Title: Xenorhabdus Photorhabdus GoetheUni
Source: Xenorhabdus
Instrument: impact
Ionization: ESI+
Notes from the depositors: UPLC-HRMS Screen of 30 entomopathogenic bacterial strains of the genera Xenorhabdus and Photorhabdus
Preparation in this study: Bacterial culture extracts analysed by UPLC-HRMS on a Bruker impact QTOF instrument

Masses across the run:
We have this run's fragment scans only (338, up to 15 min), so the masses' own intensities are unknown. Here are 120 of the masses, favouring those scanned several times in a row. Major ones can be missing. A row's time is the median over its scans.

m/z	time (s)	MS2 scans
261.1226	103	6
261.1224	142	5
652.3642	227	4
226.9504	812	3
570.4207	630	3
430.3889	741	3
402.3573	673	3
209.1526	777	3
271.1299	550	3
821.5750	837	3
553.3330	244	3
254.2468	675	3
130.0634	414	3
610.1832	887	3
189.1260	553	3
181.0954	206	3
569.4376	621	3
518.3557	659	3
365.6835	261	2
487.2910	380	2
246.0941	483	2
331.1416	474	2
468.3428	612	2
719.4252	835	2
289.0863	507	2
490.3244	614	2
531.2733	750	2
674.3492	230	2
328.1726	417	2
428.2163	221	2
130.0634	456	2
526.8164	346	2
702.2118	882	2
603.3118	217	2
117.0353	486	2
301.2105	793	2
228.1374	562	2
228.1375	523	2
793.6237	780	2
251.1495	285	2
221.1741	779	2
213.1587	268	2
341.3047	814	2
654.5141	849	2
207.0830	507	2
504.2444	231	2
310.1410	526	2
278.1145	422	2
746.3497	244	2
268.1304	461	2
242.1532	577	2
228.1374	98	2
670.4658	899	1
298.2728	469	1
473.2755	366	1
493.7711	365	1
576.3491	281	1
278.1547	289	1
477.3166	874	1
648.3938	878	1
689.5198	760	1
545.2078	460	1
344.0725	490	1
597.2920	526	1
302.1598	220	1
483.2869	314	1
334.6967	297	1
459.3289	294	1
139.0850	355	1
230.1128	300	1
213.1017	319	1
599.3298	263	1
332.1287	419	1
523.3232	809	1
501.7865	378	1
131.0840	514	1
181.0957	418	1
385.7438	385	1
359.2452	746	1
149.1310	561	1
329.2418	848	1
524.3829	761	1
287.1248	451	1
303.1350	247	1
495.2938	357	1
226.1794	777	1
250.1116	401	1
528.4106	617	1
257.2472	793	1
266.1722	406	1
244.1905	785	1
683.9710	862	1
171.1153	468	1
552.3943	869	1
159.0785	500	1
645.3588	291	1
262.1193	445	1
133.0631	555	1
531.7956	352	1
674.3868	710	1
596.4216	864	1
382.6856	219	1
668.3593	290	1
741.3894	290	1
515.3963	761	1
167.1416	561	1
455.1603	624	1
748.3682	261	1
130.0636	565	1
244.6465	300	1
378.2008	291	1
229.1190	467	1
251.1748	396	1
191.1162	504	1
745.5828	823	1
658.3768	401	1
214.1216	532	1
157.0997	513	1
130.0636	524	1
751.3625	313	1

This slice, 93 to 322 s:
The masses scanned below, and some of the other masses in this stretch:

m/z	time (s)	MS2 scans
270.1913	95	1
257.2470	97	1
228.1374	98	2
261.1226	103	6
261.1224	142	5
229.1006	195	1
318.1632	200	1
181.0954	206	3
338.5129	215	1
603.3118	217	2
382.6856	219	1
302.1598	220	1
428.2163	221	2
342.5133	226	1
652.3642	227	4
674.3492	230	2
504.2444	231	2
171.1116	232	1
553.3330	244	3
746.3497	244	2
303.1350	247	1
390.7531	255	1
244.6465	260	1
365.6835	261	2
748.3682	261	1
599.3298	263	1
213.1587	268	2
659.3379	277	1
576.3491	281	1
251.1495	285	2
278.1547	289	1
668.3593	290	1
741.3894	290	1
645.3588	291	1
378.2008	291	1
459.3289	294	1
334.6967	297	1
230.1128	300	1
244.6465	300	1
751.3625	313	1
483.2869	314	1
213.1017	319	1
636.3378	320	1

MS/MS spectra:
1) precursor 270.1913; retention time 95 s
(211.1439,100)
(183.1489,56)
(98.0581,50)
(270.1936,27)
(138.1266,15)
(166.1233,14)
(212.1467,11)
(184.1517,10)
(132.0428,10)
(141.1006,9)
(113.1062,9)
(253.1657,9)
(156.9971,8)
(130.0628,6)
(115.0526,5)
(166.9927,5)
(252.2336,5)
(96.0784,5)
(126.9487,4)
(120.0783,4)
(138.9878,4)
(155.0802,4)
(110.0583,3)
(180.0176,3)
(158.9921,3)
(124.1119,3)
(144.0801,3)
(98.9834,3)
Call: [M+H]+ of C12H23N5O2; a weak lead is cyclo(L-Leu-Arg), CC(C)CC1NC(=O)C(CCCNC(=N)N)NC1=O or something close to it. (p = 0.60). Class: Carboxylic acids and derivatives.
Peak formulas, by exact mass:
253.1657: C12H21N4O2+ (NH3 lost)
211.1439: C11H19N2O2+ (CH5N3 lost)
183.1489: C10H19N2O+ (C2H5N3O lost)
141.1006: C7H13N2O+
138.1266: C9H16N+
132.0428: C8H6NO+
130.0628: C9H8N+
115.0526: C9H7+
113.1062: C6H13N2+
96.0784: C6H10N+

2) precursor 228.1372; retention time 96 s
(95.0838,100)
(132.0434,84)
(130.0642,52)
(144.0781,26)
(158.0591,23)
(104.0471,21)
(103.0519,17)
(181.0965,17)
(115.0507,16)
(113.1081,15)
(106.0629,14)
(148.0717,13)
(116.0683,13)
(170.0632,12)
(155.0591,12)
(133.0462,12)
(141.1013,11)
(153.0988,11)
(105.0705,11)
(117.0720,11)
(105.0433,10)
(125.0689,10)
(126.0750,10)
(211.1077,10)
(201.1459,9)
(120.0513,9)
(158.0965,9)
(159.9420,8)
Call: Best ion formula, uncertain: C15H18NO+. (p = 0.79).
Peak formulas, by exact mass:
211.1077: C15H15O+ (NH3 lost)
158.0965: C11H12N+ (C4H6O lost)
158.0591: C10H8NO+ (C5H10 lost)
144.0781: C10H10N+ (C5H8O lost)
132.0434: C8H6NO+ (C7H12 lost)
130.0642: C9H8N+ (C6H10O lost)
106.0629: C7H8N+
105.0705: C8H9+
104.0471: C7H6N+
103.0519: C8H7+
95.0838: C7H11+
Chance of each structure for C15H17NO [M+H]+:
3-hepta-1,6-dien-4-yl-1,3-dihydroindol-2-one, C=CCC(CC=C)C1C(=O)Nc2ccccc21, p=14%
2-hept-1-ynoxy-1H-indole, CCCCCC#COc1cc2ccccc2[nH]1, p=4%
3-(4-methylcyclohexylidene)-1H-indol-2-one, CC1CCC(=C2C(=O)Nc3ccccc32)CC1, p=4%
other, p=78%

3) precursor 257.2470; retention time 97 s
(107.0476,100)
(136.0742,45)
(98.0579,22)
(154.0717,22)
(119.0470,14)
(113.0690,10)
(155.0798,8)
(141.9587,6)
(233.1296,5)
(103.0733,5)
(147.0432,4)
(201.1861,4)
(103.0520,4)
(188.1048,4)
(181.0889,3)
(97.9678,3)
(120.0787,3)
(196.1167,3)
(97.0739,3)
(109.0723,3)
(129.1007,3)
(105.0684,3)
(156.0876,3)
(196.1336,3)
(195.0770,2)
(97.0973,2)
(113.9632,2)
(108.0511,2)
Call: Best ion formula, uncertain: C16H33O2+. A better scan would help confirm this. Some main peaks are unassigned, so the spectrum may be mixed.

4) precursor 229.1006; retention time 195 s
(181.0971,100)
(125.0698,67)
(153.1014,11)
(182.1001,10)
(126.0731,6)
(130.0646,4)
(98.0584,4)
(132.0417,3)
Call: [M+H]+ of C10H16N2O2S; a weak lead is cyclo(methionylpropyl), CSCCC1NC(=O)C2CCCN2C1=O or something close to it. (p = 0.59).
Peak formulas, by exact mass:
181.0971: C9H13N2O2+ (CH4S lost)
153.1014: C8H13N2O+ (C2H4OS lost)
130.0646: C9H8N+
125.0698: C6H9N2O+
98.0584: C5H8NO+

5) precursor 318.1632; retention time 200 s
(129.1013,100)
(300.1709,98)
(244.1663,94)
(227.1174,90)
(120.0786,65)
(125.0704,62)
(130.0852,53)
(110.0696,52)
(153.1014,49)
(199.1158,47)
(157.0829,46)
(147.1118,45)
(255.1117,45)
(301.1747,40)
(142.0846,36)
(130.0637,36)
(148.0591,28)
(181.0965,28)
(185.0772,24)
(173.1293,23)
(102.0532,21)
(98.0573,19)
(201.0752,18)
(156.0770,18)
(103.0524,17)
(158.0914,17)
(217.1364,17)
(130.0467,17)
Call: Best ion formula, uncertain: C13H24N3O6+. (p = 0.60).
Peak formulas, by exact mass:
244.1663: C11H22N3O3+ (C2H2O3 lost)
201.0752: C9H13O5+
185.0772: C4H13N2O6+
181.0965: C9H13N2O2+
158.0914: C6H12N3O2+
153.1014: C8H13N2O+
148.0591: C5H10NO4+
147.1118: C6H15N2O2+
142.0846: C7H12NO2+
130.0852: C6H12NO2+
130.0637: C9H8N+
129.1013: C6H13N2O+
125.0704: C6H9N2O+
120.0786: C8H10N+
110.0696: C5H8N3+
103.0524: C8H7+
102.0532: C4H8NO2+

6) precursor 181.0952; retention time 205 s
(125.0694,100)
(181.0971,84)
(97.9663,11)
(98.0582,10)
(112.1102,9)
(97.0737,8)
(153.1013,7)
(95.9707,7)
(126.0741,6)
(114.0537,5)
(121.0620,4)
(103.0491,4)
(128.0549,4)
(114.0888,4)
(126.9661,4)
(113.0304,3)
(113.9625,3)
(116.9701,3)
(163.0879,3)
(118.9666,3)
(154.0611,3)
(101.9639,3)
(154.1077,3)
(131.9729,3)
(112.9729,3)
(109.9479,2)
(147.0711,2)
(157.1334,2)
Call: Best ion formula, uncertain: C9H13N2O2+. A better scan would help confirm this. (p = 0.89).
Peak formulas, by exact mass:
181.0971: C9H13N2O2+ precursor
153.1013: C8H13N2O+ (CO lost)
125.0694: C6H9N2O+ (C3H4O lost)
114.0537: C5H8NO2+ (C4H5N lost)
98.0582: C5H8NO+ (C4H5NO lost)
97.0737: C5H9N2+ (C4H4O2 lost)

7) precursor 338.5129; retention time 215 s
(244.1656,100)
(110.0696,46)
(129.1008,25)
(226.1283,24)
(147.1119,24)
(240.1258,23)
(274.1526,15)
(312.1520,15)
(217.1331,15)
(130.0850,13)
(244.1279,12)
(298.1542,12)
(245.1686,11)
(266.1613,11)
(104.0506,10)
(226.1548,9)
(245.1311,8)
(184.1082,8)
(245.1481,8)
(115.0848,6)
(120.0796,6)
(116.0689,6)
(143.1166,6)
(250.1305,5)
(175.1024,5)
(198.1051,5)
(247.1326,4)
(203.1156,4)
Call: By mass alone: 116.0689 C5H10NO2+, 115.0848 C5H11N2O+.

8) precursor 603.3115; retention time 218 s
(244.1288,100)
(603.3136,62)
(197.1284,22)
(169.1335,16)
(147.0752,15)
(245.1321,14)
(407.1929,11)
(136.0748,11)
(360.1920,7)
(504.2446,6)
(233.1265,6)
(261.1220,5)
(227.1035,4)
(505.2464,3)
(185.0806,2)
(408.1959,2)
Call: Likely CC(C)C(N)C(=O)N1CCCC1C(=O)NC(Cc1ccc(O)cc1)C(=O)N1CCCC1C(=O)NC(CCC(N)=O)C(=O)O or a close isomer (C29H42N6O8, [M+H]+). (p = 0.77). Class: Polypeptides.
Peak formulas, by exact mass:
603.3136: C29H43N6O8+ precursor
504.2446: C24H34N5O7+ (C5H9NO lost)
261.1220: C14H17N2O3+
233.1265: C13H17N2O2+
197.1284: C10H17N2O2+
169.1335: C9H17N2O+
147.0752: C5H11N2O3+
136.0748: C8H10NO+

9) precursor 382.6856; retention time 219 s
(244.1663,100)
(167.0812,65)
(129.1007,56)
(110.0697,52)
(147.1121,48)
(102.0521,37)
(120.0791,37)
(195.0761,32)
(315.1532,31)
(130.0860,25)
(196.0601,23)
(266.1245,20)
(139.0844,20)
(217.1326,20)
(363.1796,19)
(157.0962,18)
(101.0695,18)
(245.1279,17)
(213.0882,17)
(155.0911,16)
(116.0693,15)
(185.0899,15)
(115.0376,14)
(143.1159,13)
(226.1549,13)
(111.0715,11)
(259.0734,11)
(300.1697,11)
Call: By mass alone: 116.0693 C5H10NO2+, 101.0695 C4H9N2O+.

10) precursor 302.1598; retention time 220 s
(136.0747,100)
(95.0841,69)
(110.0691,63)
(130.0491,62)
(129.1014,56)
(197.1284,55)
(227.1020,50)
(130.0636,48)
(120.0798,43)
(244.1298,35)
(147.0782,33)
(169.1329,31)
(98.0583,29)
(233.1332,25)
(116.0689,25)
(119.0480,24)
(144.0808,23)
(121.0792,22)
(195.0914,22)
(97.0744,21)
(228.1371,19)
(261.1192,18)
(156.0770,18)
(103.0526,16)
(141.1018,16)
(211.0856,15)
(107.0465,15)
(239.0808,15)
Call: By mass alone: 116.0689 C5H10NO2+.

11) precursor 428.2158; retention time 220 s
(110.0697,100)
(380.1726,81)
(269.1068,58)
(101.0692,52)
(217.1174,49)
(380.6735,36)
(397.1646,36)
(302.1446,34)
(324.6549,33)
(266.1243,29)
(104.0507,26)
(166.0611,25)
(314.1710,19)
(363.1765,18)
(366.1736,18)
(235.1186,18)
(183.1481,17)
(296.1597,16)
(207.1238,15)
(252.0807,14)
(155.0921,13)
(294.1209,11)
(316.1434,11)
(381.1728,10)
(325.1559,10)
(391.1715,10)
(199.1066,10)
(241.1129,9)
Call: By mass alone: 101.0692 C4H9N2O+.

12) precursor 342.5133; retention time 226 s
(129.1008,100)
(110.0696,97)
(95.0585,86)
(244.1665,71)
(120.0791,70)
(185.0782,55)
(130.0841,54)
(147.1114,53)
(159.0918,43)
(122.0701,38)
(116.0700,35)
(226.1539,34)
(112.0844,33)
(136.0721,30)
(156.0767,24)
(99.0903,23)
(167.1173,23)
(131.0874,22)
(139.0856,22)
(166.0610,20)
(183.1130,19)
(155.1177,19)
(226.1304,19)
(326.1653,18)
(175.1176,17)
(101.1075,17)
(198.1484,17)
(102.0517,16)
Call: By mass alone: 116.0700 C5H10NO2+, 101.1075 C5H13N2+, 99.0903 C5H11N2+.

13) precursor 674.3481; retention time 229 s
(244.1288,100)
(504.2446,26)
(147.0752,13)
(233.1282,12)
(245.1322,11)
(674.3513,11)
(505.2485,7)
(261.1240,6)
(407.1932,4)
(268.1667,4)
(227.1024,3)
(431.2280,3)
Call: [M+H]+ of C32H47N7O9; a weak lead is CC(N)C(=O)NC(C(=O)N1CCCC1C(=O)NC(Cc1ccc(O)cc1)C(=O)N1CCCC1C(=O)NC(CCC(N)=O)C(=O)O)C(C)C or something close to it. (p = 0.51).
Peak formulas, by exact mass:
674.3513: C32H48N7O9+ precursor
147.0752: C5H11N2O3+

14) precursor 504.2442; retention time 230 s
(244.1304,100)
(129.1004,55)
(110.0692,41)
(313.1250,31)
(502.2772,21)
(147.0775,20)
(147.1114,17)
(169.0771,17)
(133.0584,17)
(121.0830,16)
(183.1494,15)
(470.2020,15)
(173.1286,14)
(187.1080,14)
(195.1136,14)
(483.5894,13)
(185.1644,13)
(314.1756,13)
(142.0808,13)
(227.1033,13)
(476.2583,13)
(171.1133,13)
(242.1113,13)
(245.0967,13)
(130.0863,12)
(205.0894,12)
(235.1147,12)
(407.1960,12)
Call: C24H34N5O7+; most likely C24H33N5O7 as [M+H]+. No structure assigned. (p = 0.92). Class: Polypeptides. A better scan would help confirm this.
Peak formulas, by exact mass:
470.2020: C23H28N5O6+
245.0967: C18H13O+
244.1304: C15H18NO2+
242.1113: C10H16N3O4+
205.0894: C6H13N4O4+
195.1136: C15H15+
187.1080: C8H15N2O3+
185.1644: C10H21N2O+
183.1494: C10H19N2O+
173.1286: C8H17N2O2+
171.1133: C8H15N2O2+
147.1114: C6H15N2O2+
130.0863: C6H12NO2+
129.1004: C6H13N2O+
110.0692: C5H8N3+
Chance of each structure for C24H33N5O7 [M+H]+:
NC(=O)CCC(NC(=O)C1CCCN1C(=O)C(Cc1ccc(O)cc1)NC(=O)C1CCCN1)C(=O)O (in silico), p=19%
other, p=81%

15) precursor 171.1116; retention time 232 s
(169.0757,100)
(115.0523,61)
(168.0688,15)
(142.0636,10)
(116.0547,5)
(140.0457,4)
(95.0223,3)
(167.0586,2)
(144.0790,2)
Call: Best ion formula, uncertain: C8H15N2O2+. Some main peaks are unassigned, so the spectrum may be mixed.

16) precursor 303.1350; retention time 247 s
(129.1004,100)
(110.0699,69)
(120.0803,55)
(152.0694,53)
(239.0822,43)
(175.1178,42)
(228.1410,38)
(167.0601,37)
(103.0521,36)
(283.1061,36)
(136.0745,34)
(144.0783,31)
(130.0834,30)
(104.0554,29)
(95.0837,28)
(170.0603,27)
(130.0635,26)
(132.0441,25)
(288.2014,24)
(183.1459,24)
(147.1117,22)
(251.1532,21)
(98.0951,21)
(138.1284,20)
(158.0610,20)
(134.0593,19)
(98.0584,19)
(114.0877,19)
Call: Possibly a dimer of the ion at 152.0694. Formula candidates: C13H23N2O4S+ 0.11. By mass alone: 138.1284 C9H16N+, 120.0803 C8H10N+, 98.0951 C6H12N+. Commonly read as 120.0803 (phenylalanine immonium), though other structures fit.

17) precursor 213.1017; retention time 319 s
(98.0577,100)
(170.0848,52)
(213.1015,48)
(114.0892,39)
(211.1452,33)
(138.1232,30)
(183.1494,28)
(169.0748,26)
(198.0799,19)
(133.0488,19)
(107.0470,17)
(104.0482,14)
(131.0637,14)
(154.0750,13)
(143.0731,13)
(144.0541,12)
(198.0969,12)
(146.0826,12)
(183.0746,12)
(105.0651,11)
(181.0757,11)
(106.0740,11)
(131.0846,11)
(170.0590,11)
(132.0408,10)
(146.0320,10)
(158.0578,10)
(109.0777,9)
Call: Best ion formula, uncertain: C13H13N2O+.

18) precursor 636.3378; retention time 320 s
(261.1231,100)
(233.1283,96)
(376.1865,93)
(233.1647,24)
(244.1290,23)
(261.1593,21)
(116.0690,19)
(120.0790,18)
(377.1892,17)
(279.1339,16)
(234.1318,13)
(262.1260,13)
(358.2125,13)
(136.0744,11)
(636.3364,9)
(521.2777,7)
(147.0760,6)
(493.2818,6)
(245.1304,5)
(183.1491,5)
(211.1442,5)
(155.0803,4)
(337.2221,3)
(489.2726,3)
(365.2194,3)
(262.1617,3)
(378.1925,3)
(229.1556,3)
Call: C34H46N5O7+; most likely C34H45N5O7 as [M+H]+. No structure assigned. (p = 0.98).
Peak formulas, by exact mass:
636.3364: C34H46N5O7+ precursor
233.1647: C14H21N2O+
183.1491: C10H19N2O+
155.0803: C7H11N2O2+
147.0760: C5H11N2O3+
136.0744: C8H10NO+
120.0790: C8H10N+
116.0690: C5H10NO2+
Chance of each structure for C34H45N5O7 [M+H]+:
CCC(C)C(NC(=O)C(N)Cc1ccccc1)C(=O)N1CCCC1C(=O)NC(Cc1ccc(O)cc1)C(=O)N1CCCC1C(=O)O (in silico), p=7%
CC(C)CC(NC(=O)C(N)Cc1ccccc1)C(=O)N1CCCC1C(=O)NC(Cc1ccc(O)cc1)C(=O)N1CCCC1C(=O)O (in silico), p=5%
other, p=88%

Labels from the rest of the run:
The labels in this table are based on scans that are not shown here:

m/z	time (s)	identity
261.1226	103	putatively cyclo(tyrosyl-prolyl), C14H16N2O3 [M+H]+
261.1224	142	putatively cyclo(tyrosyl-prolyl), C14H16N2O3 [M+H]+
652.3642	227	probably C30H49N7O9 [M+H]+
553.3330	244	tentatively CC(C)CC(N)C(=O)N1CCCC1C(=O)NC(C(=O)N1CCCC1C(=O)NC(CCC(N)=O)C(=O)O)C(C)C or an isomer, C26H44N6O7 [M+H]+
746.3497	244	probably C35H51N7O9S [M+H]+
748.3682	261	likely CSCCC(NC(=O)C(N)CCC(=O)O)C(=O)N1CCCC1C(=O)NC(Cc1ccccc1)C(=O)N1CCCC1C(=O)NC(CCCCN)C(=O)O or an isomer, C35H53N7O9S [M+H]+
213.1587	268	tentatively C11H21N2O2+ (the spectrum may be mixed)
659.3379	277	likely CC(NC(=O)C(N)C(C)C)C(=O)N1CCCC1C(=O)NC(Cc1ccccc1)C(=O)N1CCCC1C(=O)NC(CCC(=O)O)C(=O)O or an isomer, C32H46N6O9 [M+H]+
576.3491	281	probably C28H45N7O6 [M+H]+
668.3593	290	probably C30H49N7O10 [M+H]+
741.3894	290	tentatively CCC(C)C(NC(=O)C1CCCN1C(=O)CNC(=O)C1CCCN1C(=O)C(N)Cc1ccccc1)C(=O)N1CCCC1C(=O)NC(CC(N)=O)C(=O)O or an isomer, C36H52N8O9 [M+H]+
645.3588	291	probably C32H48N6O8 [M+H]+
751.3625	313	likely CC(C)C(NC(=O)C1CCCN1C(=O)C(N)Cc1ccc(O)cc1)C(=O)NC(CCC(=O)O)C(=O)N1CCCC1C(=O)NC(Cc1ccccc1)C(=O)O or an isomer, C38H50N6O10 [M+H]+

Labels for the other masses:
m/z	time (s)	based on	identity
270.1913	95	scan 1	tentatively cyclo(L-Leu-Arg) or an isomer, C12H23N5O2 [M+H]+
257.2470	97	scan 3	tentatively C16H33O2+ (the spectrum may be mixed)
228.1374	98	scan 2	tentatively C15H18NO+
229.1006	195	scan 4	tentatively cyclo(methionylpropyl) or an isomer, C10H16N2O2S [M+H]+
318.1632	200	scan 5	tentatively C13H24N3O6+
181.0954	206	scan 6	tentatively C9H13N2O2+
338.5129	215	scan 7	not assigned
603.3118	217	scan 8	likely CC(C)C(N)C(=O)N1CCCC1C(=O)NC(Cc1ccc(O)cc1)C(=O)N1CCCC1C(=O)NC(CCC(N)=O)C(=O)O or an isomer, C29H42N6O8 [M+H]+
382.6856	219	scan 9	not assigned
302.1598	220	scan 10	not assigned
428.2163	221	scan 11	not assigned
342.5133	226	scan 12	not assigned
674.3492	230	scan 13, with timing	tentatively CC(N)C(=O)NC(C(=O)N1CCCC1C(=O)NC(Cc1ccc(O)cc1)C(=O)N1CCCC1C(=O)NC(CCC(N)=O)C(=O)O)C(C)C or an isomer, C32H47N7O9 [M+H]+, though it may just be [M+Na]+ of the molecule that gives 652.3642 (C30H49N7O9)
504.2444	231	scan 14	probably C24H33N5O7 [M+H]+
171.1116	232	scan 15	tentatively C8H15N2O2+ (the spectrum may be mixed)
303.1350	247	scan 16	not assigned
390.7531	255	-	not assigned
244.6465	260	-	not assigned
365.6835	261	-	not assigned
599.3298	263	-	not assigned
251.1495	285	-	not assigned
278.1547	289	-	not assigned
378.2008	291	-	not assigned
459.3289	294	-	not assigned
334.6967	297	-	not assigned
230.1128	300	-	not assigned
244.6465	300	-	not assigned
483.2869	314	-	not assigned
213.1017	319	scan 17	tentatively C13H13N2O+
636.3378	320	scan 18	probably C34H45N5O7 [M+H]+